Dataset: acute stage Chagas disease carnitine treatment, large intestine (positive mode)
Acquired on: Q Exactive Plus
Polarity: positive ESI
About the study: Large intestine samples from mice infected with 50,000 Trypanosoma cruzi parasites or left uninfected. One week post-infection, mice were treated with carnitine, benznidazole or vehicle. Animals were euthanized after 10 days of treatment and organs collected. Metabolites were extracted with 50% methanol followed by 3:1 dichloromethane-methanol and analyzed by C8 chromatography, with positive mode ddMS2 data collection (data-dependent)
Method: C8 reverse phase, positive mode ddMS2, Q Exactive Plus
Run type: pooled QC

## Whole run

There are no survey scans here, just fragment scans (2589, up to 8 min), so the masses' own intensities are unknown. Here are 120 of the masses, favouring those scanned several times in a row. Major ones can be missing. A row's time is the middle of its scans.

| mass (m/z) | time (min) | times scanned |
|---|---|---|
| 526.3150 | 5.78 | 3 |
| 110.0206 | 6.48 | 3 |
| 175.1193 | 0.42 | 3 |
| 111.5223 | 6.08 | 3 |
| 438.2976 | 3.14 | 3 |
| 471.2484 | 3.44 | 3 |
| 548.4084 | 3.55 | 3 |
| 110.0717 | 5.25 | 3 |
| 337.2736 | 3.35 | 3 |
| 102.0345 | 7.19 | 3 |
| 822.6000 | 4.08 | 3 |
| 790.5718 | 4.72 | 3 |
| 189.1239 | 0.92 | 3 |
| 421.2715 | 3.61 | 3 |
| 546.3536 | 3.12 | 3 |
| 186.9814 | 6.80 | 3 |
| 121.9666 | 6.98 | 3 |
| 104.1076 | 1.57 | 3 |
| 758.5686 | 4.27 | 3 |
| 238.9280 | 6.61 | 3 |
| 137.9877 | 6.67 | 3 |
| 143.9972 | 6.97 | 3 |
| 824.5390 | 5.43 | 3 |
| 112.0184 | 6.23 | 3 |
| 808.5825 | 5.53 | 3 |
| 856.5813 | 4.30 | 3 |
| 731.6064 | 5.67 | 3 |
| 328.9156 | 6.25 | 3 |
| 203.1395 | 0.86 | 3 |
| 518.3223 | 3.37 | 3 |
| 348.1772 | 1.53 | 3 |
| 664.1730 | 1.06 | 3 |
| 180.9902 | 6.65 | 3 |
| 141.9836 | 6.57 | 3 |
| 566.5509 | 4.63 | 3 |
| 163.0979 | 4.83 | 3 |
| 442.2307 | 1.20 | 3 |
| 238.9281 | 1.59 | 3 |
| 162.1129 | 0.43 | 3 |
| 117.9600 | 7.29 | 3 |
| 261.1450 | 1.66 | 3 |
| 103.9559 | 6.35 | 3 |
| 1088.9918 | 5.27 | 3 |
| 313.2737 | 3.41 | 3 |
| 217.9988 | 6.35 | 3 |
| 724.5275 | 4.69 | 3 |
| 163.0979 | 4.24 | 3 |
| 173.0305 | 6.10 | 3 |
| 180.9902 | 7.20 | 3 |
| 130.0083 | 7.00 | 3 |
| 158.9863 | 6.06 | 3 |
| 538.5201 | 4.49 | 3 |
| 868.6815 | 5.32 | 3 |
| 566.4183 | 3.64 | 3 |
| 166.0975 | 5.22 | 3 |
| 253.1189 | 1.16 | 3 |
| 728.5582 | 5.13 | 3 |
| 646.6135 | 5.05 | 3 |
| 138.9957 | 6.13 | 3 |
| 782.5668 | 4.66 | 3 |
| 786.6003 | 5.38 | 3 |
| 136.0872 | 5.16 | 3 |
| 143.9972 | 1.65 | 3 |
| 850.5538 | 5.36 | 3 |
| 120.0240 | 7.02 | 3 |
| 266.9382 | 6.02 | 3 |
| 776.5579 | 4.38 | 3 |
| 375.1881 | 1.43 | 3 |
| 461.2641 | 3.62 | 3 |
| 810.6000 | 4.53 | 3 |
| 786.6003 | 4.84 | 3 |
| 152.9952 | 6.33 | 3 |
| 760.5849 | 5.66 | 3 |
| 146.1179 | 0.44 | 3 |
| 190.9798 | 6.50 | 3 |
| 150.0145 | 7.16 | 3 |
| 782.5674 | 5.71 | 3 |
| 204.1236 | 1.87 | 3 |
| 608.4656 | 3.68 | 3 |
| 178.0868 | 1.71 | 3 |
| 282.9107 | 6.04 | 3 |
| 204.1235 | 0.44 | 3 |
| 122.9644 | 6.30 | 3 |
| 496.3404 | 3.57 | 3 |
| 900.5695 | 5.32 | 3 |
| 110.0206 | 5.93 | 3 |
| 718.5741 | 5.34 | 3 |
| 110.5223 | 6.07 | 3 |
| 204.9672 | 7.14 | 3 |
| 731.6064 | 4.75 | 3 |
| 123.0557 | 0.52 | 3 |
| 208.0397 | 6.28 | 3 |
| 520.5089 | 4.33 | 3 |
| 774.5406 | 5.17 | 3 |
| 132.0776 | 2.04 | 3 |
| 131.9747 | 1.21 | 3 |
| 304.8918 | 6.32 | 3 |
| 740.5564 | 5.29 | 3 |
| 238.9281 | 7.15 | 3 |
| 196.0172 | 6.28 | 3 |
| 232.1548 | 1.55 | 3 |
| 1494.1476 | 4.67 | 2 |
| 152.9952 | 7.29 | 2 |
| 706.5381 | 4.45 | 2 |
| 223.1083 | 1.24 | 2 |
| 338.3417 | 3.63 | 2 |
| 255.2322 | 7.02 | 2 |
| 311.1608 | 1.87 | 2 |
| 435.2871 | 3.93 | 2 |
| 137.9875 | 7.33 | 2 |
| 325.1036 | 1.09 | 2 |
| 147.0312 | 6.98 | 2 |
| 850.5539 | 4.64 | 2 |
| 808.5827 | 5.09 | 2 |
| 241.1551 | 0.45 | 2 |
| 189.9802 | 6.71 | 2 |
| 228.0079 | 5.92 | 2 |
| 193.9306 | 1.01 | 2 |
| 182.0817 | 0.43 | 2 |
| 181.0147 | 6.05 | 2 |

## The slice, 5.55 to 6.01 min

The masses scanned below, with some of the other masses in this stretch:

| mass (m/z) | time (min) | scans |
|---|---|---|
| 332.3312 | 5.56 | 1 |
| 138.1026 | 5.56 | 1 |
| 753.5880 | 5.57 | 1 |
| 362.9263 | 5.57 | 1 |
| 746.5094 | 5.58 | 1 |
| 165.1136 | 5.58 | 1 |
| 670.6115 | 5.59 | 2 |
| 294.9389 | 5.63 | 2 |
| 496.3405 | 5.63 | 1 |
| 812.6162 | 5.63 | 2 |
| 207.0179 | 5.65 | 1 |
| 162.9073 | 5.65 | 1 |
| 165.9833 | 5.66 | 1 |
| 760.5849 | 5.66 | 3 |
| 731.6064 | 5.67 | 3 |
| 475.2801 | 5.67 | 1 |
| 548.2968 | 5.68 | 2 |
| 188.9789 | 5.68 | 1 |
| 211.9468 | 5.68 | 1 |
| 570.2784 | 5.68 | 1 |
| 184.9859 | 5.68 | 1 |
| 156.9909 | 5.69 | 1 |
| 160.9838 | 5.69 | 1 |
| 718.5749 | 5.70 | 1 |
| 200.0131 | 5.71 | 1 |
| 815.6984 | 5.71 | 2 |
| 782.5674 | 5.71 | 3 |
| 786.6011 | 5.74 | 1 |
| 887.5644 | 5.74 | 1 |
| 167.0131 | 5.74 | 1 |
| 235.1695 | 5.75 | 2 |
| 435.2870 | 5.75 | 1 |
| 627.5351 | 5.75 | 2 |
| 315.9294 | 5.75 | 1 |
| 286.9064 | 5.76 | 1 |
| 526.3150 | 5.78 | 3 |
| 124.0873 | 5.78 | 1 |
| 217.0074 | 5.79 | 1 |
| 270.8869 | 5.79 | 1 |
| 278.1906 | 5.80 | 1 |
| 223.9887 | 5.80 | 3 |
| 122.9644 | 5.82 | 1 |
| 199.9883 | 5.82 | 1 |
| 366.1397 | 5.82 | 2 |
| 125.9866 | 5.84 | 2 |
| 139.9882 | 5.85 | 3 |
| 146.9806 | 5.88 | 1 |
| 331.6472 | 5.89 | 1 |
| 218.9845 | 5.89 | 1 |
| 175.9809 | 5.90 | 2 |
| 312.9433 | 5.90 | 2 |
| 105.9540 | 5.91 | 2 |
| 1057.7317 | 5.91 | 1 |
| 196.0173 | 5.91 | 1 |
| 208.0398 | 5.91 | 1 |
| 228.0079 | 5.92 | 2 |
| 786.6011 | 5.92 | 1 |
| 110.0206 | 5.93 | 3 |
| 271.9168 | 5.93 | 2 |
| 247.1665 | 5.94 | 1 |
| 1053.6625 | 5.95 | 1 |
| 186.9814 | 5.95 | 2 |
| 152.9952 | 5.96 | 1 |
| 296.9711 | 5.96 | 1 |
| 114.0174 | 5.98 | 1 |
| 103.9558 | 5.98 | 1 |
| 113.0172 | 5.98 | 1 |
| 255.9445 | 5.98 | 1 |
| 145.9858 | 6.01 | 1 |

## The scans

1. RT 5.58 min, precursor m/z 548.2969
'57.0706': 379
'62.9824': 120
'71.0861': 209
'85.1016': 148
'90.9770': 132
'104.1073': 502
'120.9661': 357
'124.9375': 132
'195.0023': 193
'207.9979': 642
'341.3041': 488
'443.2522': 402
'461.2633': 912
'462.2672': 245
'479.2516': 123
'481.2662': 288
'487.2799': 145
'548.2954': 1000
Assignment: Fragment formulas: 341.3041 C21H41O3+, 207.9979 C3H8NNaO6P+, 104.1073 C5H14NO+, 57.0706 C4H9+. The ion is C24H48NNaO9P+. (p = 0.93) Class: Glycerophospholipids.

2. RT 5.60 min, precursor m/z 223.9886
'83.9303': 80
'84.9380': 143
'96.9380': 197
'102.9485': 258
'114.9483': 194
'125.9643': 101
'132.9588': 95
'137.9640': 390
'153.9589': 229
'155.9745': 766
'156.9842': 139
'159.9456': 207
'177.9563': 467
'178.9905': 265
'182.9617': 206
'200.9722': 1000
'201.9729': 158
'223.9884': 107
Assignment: Likely inorganic or metal-containing ion. (p = 0.80)

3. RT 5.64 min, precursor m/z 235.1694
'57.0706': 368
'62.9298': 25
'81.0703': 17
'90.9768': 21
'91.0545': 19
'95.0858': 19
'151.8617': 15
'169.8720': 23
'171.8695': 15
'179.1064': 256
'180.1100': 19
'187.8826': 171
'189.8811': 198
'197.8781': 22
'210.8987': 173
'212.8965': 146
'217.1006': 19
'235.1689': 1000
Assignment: Assigned ions: 179.1064 C11H15O2+, 57.0706 C4H9+. Ion C15H23O2+, likely [M+H]+ of C15H22O2; structure open.

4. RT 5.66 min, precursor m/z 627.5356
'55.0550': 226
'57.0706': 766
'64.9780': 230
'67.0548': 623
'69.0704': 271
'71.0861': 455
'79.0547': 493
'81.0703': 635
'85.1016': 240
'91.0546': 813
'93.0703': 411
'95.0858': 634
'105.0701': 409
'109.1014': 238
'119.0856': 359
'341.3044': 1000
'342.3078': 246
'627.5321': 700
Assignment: Fragments: 341.3044 C21H41O3+, 95.0858 C7H11+, 91.0546 C7H7+, 81.0703 C6H9+, 67.0548 C5H7+, 57.0706 C4H9+. Tentative composition C41H71O4+. (p = 0.51)

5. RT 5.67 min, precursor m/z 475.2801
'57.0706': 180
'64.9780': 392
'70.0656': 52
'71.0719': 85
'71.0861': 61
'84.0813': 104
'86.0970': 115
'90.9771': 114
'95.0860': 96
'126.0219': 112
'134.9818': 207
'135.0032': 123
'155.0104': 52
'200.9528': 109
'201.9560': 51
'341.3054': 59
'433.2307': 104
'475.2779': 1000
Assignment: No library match. No formula scored well. Small ions: 95.0860 C7H11+, 86.0970 C5H12N+, 84.0813 C5H10N+, 71.0861 C5H11+, 57.0706 C4H9+. Commonly read as 86.0970 (leucine or isoleucine immonium), 84.0813 (lysine or pipecolate immonium), though other structures fit.

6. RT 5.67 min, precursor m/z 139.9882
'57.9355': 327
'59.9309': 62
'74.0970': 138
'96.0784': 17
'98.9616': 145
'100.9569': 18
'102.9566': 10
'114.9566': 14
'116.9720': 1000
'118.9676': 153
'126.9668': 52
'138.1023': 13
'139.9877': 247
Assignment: Likely inorganic or metal-containing ion. (p = 0.80)

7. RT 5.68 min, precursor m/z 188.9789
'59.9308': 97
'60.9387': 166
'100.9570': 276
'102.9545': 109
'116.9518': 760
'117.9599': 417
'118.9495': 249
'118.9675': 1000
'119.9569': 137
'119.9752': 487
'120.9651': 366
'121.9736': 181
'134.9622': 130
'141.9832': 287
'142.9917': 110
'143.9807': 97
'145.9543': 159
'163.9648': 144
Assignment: Likely inorganic or metal-containing ion. (p = 0.80)

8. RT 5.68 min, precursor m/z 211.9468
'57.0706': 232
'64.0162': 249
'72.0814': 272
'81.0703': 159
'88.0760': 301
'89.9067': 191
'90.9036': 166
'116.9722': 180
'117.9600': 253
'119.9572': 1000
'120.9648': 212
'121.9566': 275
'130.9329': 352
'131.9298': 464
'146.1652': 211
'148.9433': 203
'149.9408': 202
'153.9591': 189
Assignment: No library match. No formula scored well.

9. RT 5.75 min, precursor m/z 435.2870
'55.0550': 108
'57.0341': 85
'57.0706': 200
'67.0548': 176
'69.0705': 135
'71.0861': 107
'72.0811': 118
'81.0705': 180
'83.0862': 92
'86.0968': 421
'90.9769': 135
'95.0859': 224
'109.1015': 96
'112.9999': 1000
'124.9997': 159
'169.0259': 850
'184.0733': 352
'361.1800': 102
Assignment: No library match. No formula scored well. Small ions: 95.0859 C7H11+, 86.0968 C5H12N+, 81.0705 C6H9+, 67.0548 C5H7+, 57.0706 C4H9+.

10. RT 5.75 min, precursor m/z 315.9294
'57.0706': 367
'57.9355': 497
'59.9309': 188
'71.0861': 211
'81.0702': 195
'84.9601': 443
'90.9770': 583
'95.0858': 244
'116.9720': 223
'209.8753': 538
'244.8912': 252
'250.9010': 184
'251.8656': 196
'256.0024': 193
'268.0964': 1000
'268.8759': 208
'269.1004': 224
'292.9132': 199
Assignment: Likely inorganic or metal-containing ion. (p = 0.65)

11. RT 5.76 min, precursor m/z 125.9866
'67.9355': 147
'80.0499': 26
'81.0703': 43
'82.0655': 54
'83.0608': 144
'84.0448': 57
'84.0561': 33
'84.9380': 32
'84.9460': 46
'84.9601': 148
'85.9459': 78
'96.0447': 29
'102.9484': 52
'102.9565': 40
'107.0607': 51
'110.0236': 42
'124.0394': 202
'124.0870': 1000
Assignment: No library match. No formula scored well.

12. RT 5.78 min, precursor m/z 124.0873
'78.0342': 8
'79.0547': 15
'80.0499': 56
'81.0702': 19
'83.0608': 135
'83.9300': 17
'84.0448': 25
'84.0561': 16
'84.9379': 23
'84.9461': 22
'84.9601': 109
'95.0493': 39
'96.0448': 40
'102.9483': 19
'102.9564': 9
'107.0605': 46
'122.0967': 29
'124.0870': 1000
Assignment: Peaks explained: 107.0605 C6H7N2+, 84.0561 C3H6N3+, 83.0608 C4H7N2+, 80.0499 C5H6N+, 78.0342 C5H4N+. The ion is C6H10N3+.

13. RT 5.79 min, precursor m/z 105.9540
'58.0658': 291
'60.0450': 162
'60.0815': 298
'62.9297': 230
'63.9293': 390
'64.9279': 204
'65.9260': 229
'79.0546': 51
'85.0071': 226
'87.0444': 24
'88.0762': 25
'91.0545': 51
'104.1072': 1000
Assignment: Likely inorganic or metal-containing ion. This scan alone may not settle the call. (p = 0.78)

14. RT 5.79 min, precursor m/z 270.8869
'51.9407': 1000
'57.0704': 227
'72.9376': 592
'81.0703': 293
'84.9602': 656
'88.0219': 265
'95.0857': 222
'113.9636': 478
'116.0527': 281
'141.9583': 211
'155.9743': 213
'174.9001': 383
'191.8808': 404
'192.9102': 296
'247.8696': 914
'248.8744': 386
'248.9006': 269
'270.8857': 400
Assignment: Likely inorganic or metal-containing ion. (p = 0.80)

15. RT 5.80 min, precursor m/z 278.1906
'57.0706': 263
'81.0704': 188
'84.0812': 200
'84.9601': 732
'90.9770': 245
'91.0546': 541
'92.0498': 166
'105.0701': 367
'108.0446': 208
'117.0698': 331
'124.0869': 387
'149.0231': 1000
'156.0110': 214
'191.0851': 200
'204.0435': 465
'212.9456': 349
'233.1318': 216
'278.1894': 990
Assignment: Assigned product ions: 105.0701 C8H9+, 91.0546 C7H7+. The ion is C20H24N+. Much of the strong signal is not assigned to this ion.

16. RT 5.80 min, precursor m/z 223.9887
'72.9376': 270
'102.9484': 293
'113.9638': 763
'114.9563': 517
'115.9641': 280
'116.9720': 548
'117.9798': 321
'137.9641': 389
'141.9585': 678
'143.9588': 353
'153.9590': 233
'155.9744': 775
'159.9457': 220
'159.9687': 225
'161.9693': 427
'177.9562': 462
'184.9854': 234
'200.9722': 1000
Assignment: Likely inorganic or metal-containing ion. (p = 0.80)

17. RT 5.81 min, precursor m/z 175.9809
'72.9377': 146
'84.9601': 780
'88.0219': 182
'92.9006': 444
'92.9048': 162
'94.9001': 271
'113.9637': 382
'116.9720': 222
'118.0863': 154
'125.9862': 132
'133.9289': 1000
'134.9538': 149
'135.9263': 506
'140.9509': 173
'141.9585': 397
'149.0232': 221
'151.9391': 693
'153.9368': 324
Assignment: Likely inorganic or metal-containing ion. (p = 0.80)

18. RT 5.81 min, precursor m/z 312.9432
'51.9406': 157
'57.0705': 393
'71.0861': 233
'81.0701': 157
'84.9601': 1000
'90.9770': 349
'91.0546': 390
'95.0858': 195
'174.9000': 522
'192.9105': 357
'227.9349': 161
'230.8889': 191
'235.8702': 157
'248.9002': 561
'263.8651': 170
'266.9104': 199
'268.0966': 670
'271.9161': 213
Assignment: Likely inorganic or metal-containing ion. This scan alone may not settle the call. (p = 0.78)

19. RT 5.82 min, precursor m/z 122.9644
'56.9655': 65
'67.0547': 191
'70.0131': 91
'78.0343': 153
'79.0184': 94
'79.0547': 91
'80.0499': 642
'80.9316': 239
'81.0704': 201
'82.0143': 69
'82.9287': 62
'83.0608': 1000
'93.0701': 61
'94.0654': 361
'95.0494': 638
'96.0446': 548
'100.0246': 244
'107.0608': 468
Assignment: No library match. No formula scored well.

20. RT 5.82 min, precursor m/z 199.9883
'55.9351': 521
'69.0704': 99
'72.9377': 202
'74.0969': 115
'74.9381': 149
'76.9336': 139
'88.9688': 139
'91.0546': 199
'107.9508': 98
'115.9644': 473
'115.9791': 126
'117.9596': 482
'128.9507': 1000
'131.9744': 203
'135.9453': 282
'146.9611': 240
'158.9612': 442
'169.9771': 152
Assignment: Likely inorganic or metal-containing ion. (p = 0.80)

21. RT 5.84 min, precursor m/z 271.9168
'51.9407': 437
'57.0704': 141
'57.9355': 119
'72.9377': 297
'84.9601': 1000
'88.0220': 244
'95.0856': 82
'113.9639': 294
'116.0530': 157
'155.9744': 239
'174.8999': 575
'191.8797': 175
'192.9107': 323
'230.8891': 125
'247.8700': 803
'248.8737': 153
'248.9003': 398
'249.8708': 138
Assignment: Likely inorganic or metal-containing ion. (p = 0.80)

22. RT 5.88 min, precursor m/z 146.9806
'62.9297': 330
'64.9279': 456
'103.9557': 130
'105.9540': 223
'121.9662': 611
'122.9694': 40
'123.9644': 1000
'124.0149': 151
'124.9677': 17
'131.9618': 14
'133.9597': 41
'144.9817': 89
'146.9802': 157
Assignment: Likely inorganic or metal-containing ion. (p = 0.80)

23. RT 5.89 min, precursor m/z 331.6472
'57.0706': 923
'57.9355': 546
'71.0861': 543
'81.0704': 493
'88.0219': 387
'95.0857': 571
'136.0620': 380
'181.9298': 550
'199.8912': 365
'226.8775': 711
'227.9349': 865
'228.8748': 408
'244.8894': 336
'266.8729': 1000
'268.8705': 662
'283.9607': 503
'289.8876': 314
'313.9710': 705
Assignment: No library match. No formula scored well. Small ions: 95.0857 C7H11+, 81.0704 C6H9+, 71.0861 C5H11+, 57.0706 C4H9+.

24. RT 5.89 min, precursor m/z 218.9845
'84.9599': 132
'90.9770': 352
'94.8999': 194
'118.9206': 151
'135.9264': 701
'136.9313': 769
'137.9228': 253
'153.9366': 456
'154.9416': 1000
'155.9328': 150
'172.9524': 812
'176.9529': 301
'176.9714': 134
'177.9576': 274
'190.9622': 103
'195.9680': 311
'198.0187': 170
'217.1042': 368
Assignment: Likely inorganic or metal-containing ion. This scan alone may not settle the call. (p = 0.78)

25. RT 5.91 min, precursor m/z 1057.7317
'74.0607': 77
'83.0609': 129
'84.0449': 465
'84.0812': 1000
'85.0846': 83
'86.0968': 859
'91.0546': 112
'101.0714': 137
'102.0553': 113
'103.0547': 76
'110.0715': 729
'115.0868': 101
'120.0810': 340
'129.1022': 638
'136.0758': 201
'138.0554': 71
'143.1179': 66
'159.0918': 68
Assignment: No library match. No formula scored well. Small ions: 120.0810 C8H10N+, 110.0715 C5H8N3+, 86.0968 C5H12N+, 84.0812 C5H10N+, 84.0449 C4H6NO+. Commonly read as 120.0810 (phenylalanine immonium), 110.0715 (histidine immonium), 84.0812 (lysine or pipecolate immonium), though other structures fit.

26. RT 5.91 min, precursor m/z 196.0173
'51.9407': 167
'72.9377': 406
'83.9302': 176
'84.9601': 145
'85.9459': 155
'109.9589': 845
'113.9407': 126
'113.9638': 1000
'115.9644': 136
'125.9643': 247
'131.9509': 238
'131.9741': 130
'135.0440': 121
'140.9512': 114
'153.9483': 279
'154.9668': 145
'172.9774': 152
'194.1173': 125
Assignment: Likely inorganic or metal-containing ion. (p = 0.80)

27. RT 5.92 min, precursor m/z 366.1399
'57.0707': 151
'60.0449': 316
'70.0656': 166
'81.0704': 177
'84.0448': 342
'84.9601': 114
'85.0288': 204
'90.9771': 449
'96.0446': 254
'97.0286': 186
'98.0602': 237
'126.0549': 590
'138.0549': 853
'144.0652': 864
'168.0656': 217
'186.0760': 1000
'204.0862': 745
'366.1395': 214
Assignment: Assigned product ions: 186.0760 C8H12NO4+, 144.0652 C6H10NO3+, 138.0549 C7H8NO2+. Ion C14H24NO10+, likely [M+H-H2O]+ of C14H25NO11; structure open. (p = 0.94). Class: Organooxygen compounds.
Chance of each structure: Glycan Lacto-N-biose, CC(=O)NC1C(O)OC(CO)C(O)C1OC1OC(CO)C(O)C(O)C1O as [M+H-H2O]+ 0.17; Gal.beta.1-4GlcNAc, CC(=O)NC1C(O)OC(CO)C(OC2OC(CO)C(O)C(O)C2O)C1O as [M+H-H2O]+ 0.08; GlcNAcbeta1-3Galbeta, CC(=O)NC1C(OC2C(O)C(O)OC(CO)C2O)OC(CO)C(O)C1O as [M+H-H2O]+ 0.04; CC(=O)NC1C2OCC(O2)C(OC2OC(CO)C(O)C(O)C2O)C1O as [M+H]+ 0.04; none of these 0.67

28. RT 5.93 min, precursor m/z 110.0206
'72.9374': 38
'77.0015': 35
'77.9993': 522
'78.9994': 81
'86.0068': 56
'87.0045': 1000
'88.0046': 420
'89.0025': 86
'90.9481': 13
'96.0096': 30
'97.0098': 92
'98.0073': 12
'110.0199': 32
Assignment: Likely inorganic or metal-containing ion. This scan alone may not settle the call. (p = 0.89)

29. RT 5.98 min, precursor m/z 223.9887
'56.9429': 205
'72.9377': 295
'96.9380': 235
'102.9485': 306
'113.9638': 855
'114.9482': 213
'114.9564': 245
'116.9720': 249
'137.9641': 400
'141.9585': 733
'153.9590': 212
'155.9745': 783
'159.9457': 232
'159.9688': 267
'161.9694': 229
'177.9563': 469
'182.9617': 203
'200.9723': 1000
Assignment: Likely inorganic or metal-containing ion. (p = 0.80)

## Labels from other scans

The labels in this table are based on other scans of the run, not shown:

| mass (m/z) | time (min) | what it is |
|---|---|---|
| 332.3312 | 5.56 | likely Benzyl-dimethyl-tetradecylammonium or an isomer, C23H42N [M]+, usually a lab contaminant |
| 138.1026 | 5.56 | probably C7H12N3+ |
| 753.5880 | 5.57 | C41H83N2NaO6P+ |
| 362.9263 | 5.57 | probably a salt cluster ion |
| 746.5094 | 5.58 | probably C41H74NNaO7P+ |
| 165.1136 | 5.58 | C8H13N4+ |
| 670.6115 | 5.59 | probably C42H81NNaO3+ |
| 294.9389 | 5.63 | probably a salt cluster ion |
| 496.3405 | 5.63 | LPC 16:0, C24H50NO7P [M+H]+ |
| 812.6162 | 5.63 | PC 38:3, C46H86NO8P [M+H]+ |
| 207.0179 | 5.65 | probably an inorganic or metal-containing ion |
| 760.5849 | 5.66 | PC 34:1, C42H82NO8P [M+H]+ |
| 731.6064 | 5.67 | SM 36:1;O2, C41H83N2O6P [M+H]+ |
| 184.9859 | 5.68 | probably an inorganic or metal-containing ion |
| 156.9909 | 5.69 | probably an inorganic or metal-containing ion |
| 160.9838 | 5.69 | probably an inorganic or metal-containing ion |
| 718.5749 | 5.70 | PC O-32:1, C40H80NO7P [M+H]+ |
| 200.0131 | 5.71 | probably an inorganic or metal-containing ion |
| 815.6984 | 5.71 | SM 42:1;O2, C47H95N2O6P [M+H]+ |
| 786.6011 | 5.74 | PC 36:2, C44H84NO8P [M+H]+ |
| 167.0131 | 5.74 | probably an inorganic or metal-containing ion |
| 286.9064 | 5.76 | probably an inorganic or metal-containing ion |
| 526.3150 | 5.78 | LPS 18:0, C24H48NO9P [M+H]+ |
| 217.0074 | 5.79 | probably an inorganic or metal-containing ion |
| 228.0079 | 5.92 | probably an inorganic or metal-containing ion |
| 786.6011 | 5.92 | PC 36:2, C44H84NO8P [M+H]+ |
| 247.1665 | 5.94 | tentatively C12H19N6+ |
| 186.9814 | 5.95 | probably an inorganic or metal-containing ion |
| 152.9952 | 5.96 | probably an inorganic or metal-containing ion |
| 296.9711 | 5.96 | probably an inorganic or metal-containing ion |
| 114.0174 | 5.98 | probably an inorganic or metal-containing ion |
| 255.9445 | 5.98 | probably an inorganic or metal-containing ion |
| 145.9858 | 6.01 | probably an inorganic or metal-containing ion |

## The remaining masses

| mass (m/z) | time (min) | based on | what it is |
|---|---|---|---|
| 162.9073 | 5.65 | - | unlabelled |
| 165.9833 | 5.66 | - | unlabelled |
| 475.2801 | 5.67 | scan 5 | unlabelled |
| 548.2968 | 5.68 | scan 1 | C24H48NNaO9P+ |
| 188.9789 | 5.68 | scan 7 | probably an inorganic or metal-containing ion |
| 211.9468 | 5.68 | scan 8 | unlabelled |
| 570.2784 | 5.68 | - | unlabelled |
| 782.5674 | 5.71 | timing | probably [M+Na]+ of the molecule that gives 760.5849 (PC 34:1) |
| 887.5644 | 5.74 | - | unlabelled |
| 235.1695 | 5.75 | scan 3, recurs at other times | probably C15H22O2 [M+H]+ (perhaps background, or a peak's tail) |
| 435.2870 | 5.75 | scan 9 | unlabelled |
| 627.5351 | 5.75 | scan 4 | tentatively C41H71O4+ |
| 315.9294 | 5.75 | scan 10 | probably an inorganic or metal-containing ion |
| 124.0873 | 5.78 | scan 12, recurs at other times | probably C6H10N3+ (perhaps background, or a peak's tail) |
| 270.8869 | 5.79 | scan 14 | probably an inorganic or metal-containing ion |
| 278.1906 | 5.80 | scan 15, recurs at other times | probably C20H24N+ (the spectrum may be mixed) (perhaps background, or a peak's tail) |
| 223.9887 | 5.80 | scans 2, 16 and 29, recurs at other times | probably an inorganic or metal-containing ion (perhaps background, or a peak's tail) |
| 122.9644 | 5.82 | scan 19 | unlabelled |
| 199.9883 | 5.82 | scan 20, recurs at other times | probably an inorganic or metal-containing ion (perhaps background, or a peak's tail) |
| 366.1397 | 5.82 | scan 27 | probably C14H25NO11 [M+H-H2O]+ |
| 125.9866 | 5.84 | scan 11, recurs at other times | unlabelled (perhaps background, or a peak's tail) |
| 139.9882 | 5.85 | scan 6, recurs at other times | probably an inorganic or metal-containing ion (perhaps background, or a peak's tail) |
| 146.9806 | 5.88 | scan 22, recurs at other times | probably an inorganic or metal-containing ion (perhaps background, or a peak's tail) |
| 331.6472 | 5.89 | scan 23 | unlabelled |
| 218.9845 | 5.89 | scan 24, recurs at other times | probably an inorganic or metal-containing ion (perhaps background, or a peak's tail) |
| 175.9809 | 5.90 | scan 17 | probably an inorganic or metal-containing ion |
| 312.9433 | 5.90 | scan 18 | probably an inorganic or metal-containing ion |
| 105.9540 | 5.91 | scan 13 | probably an inorganic or metal-containing ion |
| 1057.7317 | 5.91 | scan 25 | unlabelled |
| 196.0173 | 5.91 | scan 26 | probably an inorganic or metal-containing ion |
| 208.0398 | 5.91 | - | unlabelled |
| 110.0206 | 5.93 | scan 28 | probably an inorganic or metal-containing ion |
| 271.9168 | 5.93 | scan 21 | probably an inorganic or metal-containing ion |
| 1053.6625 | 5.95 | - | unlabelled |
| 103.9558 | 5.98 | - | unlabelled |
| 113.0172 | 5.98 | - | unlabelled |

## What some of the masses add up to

- At 5.66 min, 2 masses probably come from one molecule, PC 34:1 (C42H82NO8P): 760.5849 [M+H]+ and 782.5674 [M+Na]+.